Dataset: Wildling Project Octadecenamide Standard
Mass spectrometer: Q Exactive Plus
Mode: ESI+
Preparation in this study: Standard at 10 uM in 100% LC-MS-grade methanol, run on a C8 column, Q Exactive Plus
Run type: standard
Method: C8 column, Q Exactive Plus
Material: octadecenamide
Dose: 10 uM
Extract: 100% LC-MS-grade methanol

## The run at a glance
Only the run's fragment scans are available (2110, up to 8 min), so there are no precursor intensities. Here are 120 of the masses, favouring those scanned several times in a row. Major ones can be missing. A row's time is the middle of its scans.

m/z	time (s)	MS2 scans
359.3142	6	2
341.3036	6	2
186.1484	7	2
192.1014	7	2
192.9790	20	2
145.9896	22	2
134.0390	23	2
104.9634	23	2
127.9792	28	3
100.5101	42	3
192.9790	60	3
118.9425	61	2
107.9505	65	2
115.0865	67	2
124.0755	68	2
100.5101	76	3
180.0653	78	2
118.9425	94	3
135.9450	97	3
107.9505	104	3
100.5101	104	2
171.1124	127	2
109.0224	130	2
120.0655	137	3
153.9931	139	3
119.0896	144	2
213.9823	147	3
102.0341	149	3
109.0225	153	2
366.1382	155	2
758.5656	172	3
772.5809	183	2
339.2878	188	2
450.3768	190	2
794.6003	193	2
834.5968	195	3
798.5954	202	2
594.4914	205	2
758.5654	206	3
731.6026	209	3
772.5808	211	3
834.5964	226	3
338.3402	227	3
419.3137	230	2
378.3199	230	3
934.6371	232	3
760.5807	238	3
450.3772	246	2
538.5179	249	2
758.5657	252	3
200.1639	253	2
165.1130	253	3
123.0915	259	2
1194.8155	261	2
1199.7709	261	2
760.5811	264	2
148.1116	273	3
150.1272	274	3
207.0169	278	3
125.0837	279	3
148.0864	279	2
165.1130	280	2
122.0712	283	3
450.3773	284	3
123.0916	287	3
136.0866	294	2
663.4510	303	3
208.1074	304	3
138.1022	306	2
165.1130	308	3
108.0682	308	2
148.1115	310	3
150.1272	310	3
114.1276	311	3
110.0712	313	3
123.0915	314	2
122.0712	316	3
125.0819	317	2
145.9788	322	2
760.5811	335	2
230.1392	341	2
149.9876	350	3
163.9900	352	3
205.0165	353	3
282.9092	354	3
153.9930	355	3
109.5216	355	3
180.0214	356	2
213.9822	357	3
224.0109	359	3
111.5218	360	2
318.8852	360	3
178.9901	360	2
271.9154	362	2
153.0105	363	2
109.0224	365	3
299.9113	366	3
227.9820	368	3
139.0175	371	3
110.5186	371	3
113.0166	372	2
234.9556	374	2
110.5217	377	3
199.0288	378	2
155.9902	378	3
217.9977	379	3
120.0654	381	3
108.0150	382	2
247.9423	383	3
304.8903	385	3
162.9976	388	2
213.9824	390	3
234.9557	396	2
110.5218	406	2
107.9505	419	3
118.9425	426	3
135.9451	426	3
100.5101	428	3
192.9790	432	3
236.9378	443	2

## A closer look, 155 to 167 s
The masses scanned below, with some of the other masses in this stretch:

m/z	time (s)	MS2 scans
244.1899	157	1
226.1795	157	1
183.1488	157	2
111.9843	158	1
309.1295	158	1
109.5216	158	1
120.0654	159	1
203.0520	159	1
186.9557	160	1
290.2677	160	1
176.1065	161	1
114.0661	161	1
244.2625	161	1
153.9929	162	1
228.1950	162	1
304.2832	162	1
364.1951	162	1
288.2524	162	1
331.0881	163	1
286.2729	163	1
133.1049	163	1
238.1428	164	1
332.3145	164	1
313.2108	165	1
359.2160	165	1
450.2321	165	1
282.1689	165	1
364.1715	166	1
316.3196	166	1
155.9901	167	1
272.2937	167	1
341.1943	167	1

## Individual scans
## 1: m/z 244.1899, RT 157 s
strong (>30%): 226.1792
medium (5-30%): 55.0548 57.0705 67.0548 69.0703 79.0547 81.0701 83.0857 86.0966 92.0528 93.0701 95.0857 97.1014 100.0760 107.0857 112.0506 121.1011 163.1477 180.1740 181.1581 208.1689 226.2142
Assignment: Likely formula C13H25NO3 ([M+H]+, ion C13H26NO3+). Class: Fatty Acyls.
Structure candidates for C13H25NO3 [M+H]+, most likely first: 13-amino-13-oxotridecanoic acid, NC(=O)CCCCCCCCCCCC(=O)O (in silico): 21%; something else: 79%
Peak assignments: 55.0548: C4H7+ (loss of C9H19NO3); 57.0705: C4H9+ (loss of C9H17NO3); 67.0548: C5H7+ (loss of C8H19NO3); 69.0703: C5H9+ (loss of C8H17NO3); 79.0547: C6H7+; 81.0701: C6H9+ (loss of C7H17NO3); 83.0857: C6H11+ (loss of C7H15NO3); 86.0966: C5H12N+ (loss of C8H14O3); 93.0701: C7H9+; 95.0857: C7H11+ (loss of C6H15NO3); 97.1014: C7H13+ (loss of C6H13NO3); 100.0760: C5H10NO+ (loss of C8H16O2); 107.0857: C8H11+; 121.1011: C9H13+; 163.1477: C12H19+; 180.1740: C12H22N+ (loss of CH2O2 + H2O); 181.1581: C12H21O+ (loss of CH5NO2); 208.1689: C13H22NO+ (loss of 2 H2O); 226.1792: C13H24NO2+ (loss of H2O)

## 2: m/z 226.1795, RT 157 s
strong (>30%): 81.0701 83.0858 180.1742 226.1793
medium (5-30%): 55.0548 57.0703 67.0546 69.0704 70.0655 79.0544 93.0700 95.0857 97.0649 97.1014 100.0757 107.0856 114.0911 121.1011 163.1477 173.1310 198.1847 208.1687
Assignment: Appears at about the same time as scan 1, and together they fit one molecule, C13H25NO3, as [M+H]+ there and [M+H-H2O]+ here. That would make the ion C13H24NO2+.
Peak assignments: 55.0548: C4H7+ (loss of C9H17NO2); 57.0703: C4H9+ (loss of C9H15NO2); 67.0546: C5H7+ (loss of C8H17NO2); 69.0704: C5H9+ (loss of C8H15NO2); 70.0655: C4H8N+ (loss of C9H16O2); 79.0544: C6H7+ (loss of C7H17NO2); 81.0701: C6H9+ (loss of C7H15NO2); 83.0858: C6H11+ (loss of C7H13NO2); 93.0700: C7H9+ (loss of C6H15NO2); 95.0857: C7H11+ (loss of C6H13NO2); 97.0649: C6H9O+ (loss of C7H15NO); 97.1014: C7H13+ (loss of C6H11NO2); 100.0757: C5H10NO+ (loss of C8H14O); 107.0856: C8H11+ (loss of C5H13NO2); 114.0911: C6H12NO+ (loss of C7H12O); 121.1011: C9H13+ (loss of C4H11NO2); 163.1477: C12H19+ (loss of CH5NO2); 180.1742: C12H22N+ (loss of CH2O2); 198.1847: C12H24NO+ (loss of CO); 208.1687: C13H22NO+ (loss of H2O); 226.1793: C13H24NO2+ (precursor)

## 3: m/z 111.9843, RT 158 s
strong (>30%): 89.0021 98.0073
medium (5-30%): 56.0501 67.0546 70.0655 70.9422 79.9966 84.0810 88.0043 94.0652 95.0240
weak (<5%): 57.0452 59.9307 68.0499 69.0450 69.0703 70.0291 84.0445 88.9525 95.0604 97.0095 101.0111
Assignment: No confident match or formula.

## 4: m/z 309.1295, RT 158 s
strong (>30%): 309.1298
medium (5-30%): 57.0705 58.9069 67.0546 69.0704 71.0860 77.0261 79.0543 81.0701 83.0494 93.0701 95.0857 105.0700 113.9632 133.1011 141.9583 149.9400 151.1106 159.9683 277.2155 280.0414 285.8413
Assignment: Best ion formula, uncertain: C14H22NaO6+. The call may need more than this one scan.
Peak assignments: 57.0705: C4H9+; 67.0546: C5H7+; 69.0704: C5H9+; 71.0860: C5H11+; 79.0543: C6H7+; 81.0701: C6H9+; 83.0494: C5H7O+; 93.0701: C7H9+; 95.0857: C7H11+; 105.0700: C8H9+; 133.1011: C10H13+ (loss of C4H9NaO6); 309.1298: C14H22NaO6+ (precursor)

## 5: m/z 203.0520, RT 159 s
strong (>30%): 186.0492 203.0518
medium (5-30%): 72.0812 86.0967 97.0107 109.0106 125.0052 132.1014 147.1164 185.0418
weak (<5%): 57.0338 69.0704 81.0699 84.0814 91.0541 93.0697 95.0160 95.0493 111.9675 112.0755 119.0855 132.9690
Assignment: Mass differences fit H2O to 185.0418, C6H6 to 125.0052. By mass alone: 91.0541 C7H7+.

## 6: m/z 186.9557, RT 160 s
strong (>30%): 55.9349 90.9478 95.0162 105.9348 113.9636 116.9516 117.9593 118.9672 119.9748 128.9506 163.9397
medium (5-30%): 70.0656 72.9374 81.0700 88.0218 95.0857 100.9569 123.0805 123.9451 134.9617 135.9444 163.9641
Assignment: Reads as inorganic or metal-containing ion.

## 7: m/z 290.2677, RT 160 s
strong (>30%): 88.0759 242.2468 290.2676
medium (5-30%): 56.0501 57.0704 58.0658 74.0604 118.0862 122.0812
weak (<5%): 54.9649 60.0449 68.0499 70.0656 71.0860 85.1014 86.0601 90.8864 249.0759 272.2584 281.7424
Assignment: The ion is C16H36NO3+. Class: Organonitrogen compounds.
Peak assignments: 56.0501: C3H6N+; 57.0704: C4H9+; 58.0658: C3H8N+; 60.0449: C2H6NO+; 71.0860: C5H11+; 74.0604: C3H8NO+; 86.0601: C4H8NO+; 88.0759: C4H10NO+; 118.0862: C5H12NO2+ (loss of C11H24O); 122.0812: C4H12NO3+ (loss of C12H24); 242.2468: C15H32NO+ (loss of CH4O2); 272.2584: C16H34NO2+ (loss of H2O); 290.2676: C16H36NO3+ (precursor)

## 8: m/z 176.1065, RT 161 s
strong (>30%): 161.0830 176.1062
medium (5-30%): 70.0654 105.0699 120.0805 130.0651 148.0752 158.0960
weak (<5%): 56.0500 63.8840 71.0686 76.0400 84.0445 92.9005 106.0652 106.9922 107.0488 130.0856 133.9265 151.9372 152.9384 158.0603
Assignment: Likely formula C11H13NO ([M+H]+, ion C11H14NO+).
Structure candidates for C11H13NO [M+H]+, most likely first: P-Dimethylaminocinnamaldehyde, CN(C)c1ccc(C=CC=O)cc1: 22%; CC1C(=O)C2=C(C=CC=CN2)C1C (in silico): 4%; 9-methyl-5,7,8,9-tetrahydrocyclohepta[b]pyridin-6-one, CC1CCC(=O)Cc2cccnc21: 3%; something else: 71%
Peak assignments: 56.0500: C3H6N+ (loss of C8H8O); 70.0654: C4H8N+ (loss of C7H6O); 84.0445: C4H6NO+ (loss of C7H8); 105.0699: C8H9+ (loss of C3H5NO); 106.0652: C7H8N+ (loss of C4H6O); 107.0488: C7H7O+ (loss of C4H7N); 120.0805: C8H10N+ (loss of C3H4O); 130.0651: C9H8N+ (loss of C2H6O); 148.0752: C9H10NO+ (loss of C2H4); 158.0960: C11H12N+ (loss of H2O); 161.0830: C10H11NO+•; 176.1062: C11H14NO+ (precursor)

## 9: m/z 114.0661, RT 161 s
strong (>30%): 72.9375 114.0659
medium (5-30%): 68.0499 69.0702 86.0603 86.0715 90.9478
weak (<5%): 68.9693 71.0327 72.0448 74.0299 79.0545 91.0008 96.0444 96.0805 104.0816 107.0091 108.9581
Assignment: Best ion formula, uncertain: C4H8N3O+.

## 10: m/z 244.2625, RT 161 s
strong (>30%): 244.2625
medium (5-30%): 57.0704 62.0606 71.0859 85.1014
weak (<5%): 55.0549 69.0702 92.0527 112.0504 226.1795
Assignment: The ion is C15H34NO+.
Peak assignments: 57.0704: C4H9+ (loss of C11H25NO); 62.0606: C2H8NO+ (loss of C13H26); 71.0859: C5H11+ (loss of C10H23NO); 85.1014: C6H13+ (loss of C9H21NO); 244.2625: C15H34NO+ (precursor)

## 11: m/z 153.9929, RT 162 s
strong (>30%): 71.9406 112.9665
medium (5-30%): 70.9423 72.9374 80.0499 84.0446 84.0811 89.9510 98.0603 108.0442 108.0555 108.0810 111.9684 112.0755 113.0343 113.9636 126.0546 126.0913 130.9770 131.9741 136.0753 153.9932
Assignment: Unknown.

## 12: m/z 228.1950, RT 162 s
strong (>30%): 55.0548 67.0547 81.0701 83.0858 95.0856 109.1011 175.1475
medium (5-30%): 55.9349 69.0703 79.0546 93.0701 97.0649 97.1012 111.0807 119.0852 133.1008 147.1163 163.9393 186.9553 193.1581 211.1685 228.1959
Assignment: The ion is C13H26NO2+.
Peak assignments: 55.0548: C4H7+ (loss of C9H19NO2); 67.0547: C5H7+ (loss of C8H19NO2); 69.0703: C5H9+ (loss of C8H17NO2); 79.0546: C6H7+; 81.0701: C6H9+ (loss of C7H17NO2); 83.0858: C6H11+ (loss of C7H15NO2); 93.0701: C7H9+; 95.0856: C7H11+ (loss of C6H15NO2); 97.0649: C6H9O+ (loss of C7H17NO); 97.1012: C7H13+ (loss of C6H13NO2); 109.1011: C8H13+ (loss of C5H13NO2); 111.0807: C7H11O+ (loss of C6H15NO); 119.0852: C9H11+; 133.1008: C10H13+; 147.1163: C11H15+; 175.1475: C13H19+ (loss of 2 H2O + NH3); 193.1581: C13H21O+ (loss of H2O + NH3); 211.1685: C13H23O2+ (loss of NH3); 228.1959: C13H26NO2+ (precursor)

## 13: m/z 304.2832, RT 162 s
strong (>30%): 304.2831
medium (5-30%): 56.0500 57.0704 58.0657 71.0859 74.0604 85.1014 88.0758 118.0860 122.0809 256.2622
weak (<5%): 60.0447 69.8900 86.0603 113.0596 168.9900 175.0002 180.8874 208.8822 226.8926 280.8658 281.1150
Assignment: The ion is C17H38NO3+. Class: Organonitrogen compounds.
Peak assignments: 56.0500: C3H6N+; 57.0704: C4H9+; 58.0657: C3H8N+; 60.0447: C2H6NO+; 71.0859: C5H11+; 74.0604: C3H8NO+; 85.1014: C6H13+; 86.0603: C4H8NO+; 88.0758: C4H10NO+; 113.0596: C6H9O2+; 118.0860: C5H12NO2+ (loss of C12H26O); 122.0809: C4H12NO3+ (loss of C13H26); 256.2622: C16H34NO+ (loss of CH4O2); 304.2831: C17H38NO3+ (precursor)

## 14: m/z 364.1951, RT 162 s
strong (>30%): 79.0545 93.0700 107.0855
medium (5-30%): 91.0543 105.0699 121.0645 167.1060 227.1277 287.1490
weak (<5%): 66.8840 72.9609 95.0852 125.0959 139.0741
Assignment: Likely formula C16H26O8 ([M+NH4]+, ion C16H30NO8+).
Structure candidates for C16H26O8 [M+NH4]+, most likely first: 3,6,8-triacetyloxyoctyl acetate, CC(=O)OCCC(CCC(CCOC(C)=O)OC(C)=O)OC(C)=O: 20%; [6-acetyloxy-2,5-bis(acetyloxymethyl)hexyl] acetate, CC(=O)OCC(CCC(COC(C)=O)COC(C)=O)COC(C)=O: 8%; 2,7,8-triacetyloxyoctyl acetate, CC(=O)OCC(CCCCC(COC(C)=O)OC(C)=O)OC(C)=O: 4%; (3,5,6-triacetyloxy-2-methylheptyl) acetate, CC(=O)OCC(C)C(CC(OC(C)=O)C(C)OC(C)=O)OC(C)=O: 4%; something else: 64%
Peak assignments: 79.0545: C6H7+; 91.0543: C7H7+; 93.0700: C7H9+; 105.0699: C8H9+; 107.0855: C8H11+; 121.0645: C8H9O+; 167.1060: C10H15O2+ (loss of C6H15NO6); 227.1277: C12H19O4+ (loss of C4H11NO4); 287.1490: C14H23O6+ (loss of C2H7NO2)

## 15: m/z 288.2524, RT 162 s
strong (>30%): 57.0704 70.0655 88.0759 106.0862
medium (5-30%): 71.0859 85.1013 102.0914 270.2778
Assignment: Neutral formula C16H33NO3 ([M+H]+); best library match Lauryl diethanolamide, SMILES CCCCCCCCCCCC(=O)N(CCO)CCO. The spectrum does not place double bonds or branches. Compound class: Lipids and lipid-like molecules / Fatty Acyls.
Peak assignments: 57.0704: C4H9+; 70.0655: C4H8N+; 71.0859: C5H11+; 88.0759: C4H10NO+; 106.0862: C4H12NO2+ (loss of C12H22O)

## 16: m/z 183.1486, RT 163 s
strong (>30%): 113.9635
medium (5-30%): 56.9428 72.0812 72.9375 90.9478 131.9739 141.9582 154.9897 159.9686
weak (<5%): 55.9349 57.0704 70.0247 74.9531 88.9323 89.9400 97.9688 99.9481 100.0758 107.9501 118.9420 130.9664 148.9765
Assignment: Reads as inorganic or metal-containing ion.

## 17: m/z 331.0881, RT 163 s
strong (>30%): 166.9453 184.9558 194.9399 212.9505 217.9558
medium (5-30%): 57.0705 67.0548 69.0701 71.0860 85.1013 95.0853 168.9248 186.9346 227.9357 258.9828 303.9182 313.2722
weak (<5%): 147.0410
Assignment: By mass alone: 95.0853 C7H11+, 85.1013 C6H13+, 71.0860 C5H11+, 69.0701 C5H9+, 67.0548 C5H7+, 57.0705 C4H9+.

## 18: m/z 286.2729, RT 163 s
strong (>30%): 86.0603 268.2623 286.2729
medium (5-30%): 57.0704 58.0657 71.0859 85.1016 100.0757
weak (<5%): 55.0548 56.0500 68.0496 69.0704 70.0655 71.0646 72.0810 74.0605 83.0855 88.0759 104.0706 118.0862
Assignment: Likely formula C17H35NO2 ([M+H]+, ion C17H36NO2+).
Peak assignments: 57.0704: C4H9+; 58.0657: C3H8N+; 71.0859: C5H11+; 85.1016: C6H13+; 86.0603: C4H8NO+; 100.0757: C5H10NO+ (loss of C12H26O); 268.2623: C17H34NO+ (loss of H2O); 286.2729: C17H36NO2+ (precursor)

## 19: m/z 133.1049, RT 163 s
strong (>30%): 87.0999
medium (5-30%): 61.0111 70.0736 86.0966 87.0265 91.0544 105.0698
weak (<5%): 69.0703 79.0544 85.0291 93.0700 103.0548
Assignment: Mass differences fit CH2O2 to 87.0999.

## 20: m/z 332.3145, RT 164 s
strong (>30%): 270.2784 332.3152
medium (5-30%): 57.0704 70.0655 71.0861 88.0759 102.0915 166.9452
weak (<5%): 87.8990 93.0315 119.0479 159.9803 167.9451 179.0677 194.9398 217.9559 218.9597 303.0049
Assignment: Likely formula C19H41NO3 ([M+H]+, ion C19H42NO3+). Class: Organonitrogen compounds.
Structure candidates for C19H41NO3 [M+H]+, most likely first: CCCCCCCCCCCCCN(CCO)CCOCCO (in silico): 20%; something else: 80%
Peak assignments: 57.0704: C4H9+; 70.0655: C4H8N+; 71.0861: C5H11+; 88.0759: C4H10NO+; 102.0915: C5H12NO+; 270.2784: C17H36NO+ (loss of C2H6O2); 332.3152: C19H42NO3+ (precursor)

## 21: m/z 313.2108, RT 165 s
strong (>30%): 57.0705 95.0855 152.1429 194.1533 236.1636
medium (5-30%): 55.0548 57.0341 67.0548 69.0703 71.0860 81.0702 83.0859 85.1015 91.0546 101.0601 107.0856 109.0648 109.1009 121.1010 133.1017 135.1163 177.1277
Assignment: Ranked ion formulas (unconfirmed): C16H29N2O4+, score 0.77. If right, neutral C16H28N2O4, [M+H]+. If C16H29N2O4+: assigned product ions: 236.1636 C14H22NO2+, 194.1533 C12H20NO+, 177.1277 C12H17O+, 152.1429 C10H18N+, 135.1163 C10H15+, 133.1017 C10H13+, 121.1010 C9H13+, 109.1009 C8H13+, 109.0648 C7H9O+, 107.0856 C8H11+, 101.0601 C5H9O2+, 95.0855 C7H11+, 91.0546 C7H7+, 85.1015 C6H13+, 83.0859 C6H11+, 81.0702 C6H9+, 71.0860 C5H11+, 69.0703 C5H9+, 67.0548 C5H7+, 57.0705 C4H9+, 57.0341 C3H5O+, 55.0548 C4H7+.

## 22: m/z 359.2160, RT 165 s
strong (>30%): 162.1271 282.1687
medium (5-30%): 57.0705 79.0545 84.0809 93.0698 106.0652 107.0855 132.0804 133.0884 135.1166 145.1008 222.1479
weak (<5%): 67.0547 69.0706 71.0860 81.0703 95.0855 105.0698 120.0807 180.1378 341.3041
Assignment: Likely formula C17H27NO6 ([M+NH4]+, ion C17H31N2O6+).
Peak assignments: 57.0705: C4H9+; 79.0545: C6H7+; 84.0809: C5H10N+; 93.0698: C7H9+; 106.0652: C7H8N+; 107.0855: C8H11+; 132.0804: C9H10N+; 133.0884: C9H11N+•; 135.1166: C10H15+; 145.1008: C11H13+; 162.1271: C11H16N+ (loss of C6H15NO6); 222.1479: C13H20NO2+ (loss of C4H11NO4); 282.1687: C15H24NO4+ (loss of C2H7NO2)

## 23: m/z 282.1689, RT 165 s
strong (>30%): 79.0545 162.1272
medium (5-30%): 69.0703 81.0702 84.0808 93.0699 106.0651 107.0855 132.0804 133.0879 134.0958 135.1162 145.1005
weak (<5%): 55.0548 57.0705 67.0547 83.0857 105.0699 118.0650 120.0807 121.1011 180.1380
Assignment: Likely formula C15H23NO4 ([M+H]+, ion C15H24NO4+). Class: Carboxylic acids and derivatives.
Peak assignments: 67.0547: C5H7+; 69.0703: C5H9+; 79.0545: C6H7+; 81.0702: C6H9+; 83.0857: C6H11+ (loss of C9H13NO4); 84.0808: C5H10N+ (loss of C10H14O4); 93.0699: C7H9+ (loss of C8H15NO4); 105.0699: C8H9+ (loss of C7H15NO4); 106.0651: C7H8N+ (loss of C8H16O4); 107.0855: C8H11+ (loss of C7H13NO4); 118.0650: C8H8N+ (loss of C7H16O4); 120.0807: C8H10N+ (loss of C7H14O4); 132.0804: C9H10N+ (loss of C6H14O4); 134.0958: C9H12N+ (loss of C6H12O4); 135.1162: C10H15+ (loss of C5H9NO4); 145.1005: C11H13+ (loss of C4H11NO4); 162.1272: C11H16N+ (loss of C4H8O4); 180.1380: C11H18NO+ (loss of C4H6O3)

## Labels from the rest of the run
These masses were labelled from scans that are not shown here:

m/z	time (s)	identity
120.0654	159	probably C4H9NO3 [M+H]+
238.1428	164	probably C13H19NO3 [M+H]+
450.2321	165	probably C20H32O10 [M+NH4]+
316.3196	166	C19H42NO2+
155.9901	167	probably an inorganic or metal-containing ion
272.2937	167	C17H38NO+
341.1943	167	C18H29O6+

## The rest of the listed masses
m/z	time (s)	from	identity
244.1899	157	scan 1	probably C13H25NO3 [M+H]+
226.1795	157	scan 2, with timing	probably [M+H-H2O]+ of the molecule that gives 244.1899 (C13H25NO3)
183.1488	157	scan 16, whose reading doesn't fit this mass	unknown
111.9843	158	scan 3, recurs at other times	unknown (perhaps background, or a peak's tail)
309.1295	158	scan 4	tentatively C14H22NaO6+
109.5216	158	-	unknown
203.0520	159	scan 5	unknown
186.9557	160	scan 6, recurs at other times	probably an inorganic or metal-containing ion (perhaps background, or a peak's tail)
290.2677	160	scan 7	C16H36NO3+
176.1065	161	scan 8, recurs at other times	probably C11H13NO [M+H]+ (perhaps background, or a peak's tail)
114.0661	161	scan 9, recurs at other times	tentatively C4H8N3O+ (perhaps background, or a peak's tail)
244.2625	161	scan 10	C15H34NO+
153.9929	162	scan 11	unknown
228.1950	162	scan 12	C13H26NO2+
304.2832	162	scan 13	C17H38NO3+
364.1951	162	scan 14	probably C16H26O8 [M+NH4]+
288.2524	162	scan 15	putatively Lauryl diethanolamide or an isomer, C16H33NO3 [M+H]+, usually a lab contaminant
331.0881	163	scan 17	unknown
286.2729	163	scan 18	probably C17H35NO2 [M+H]+
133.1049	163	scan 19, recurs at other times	unknown (perhaps background, or a peak's tail)
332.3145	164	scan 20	probably C19H41NO3 [M+H]+
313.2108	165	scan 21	unknown
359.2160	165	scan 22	probably C17H27NO6 [M+NH4]+
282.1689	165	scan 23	probably C15H23NO4 [M+H]+
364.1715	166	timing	probably [M+Na]+ of the molecule that gives 359.2160 (C17H27NO6)

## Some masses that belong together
- At 157 s, 2 masses probably come from one molecule, C13H25NO3: 244.1899 [M+H]+ and 226.1795 [M+H-H2O]+.
- At 165 s, 2 masses probably come from one molecule, C17H27NO6: 359.2160 [M+NH4]+ and 364.1715 [M+Na]+.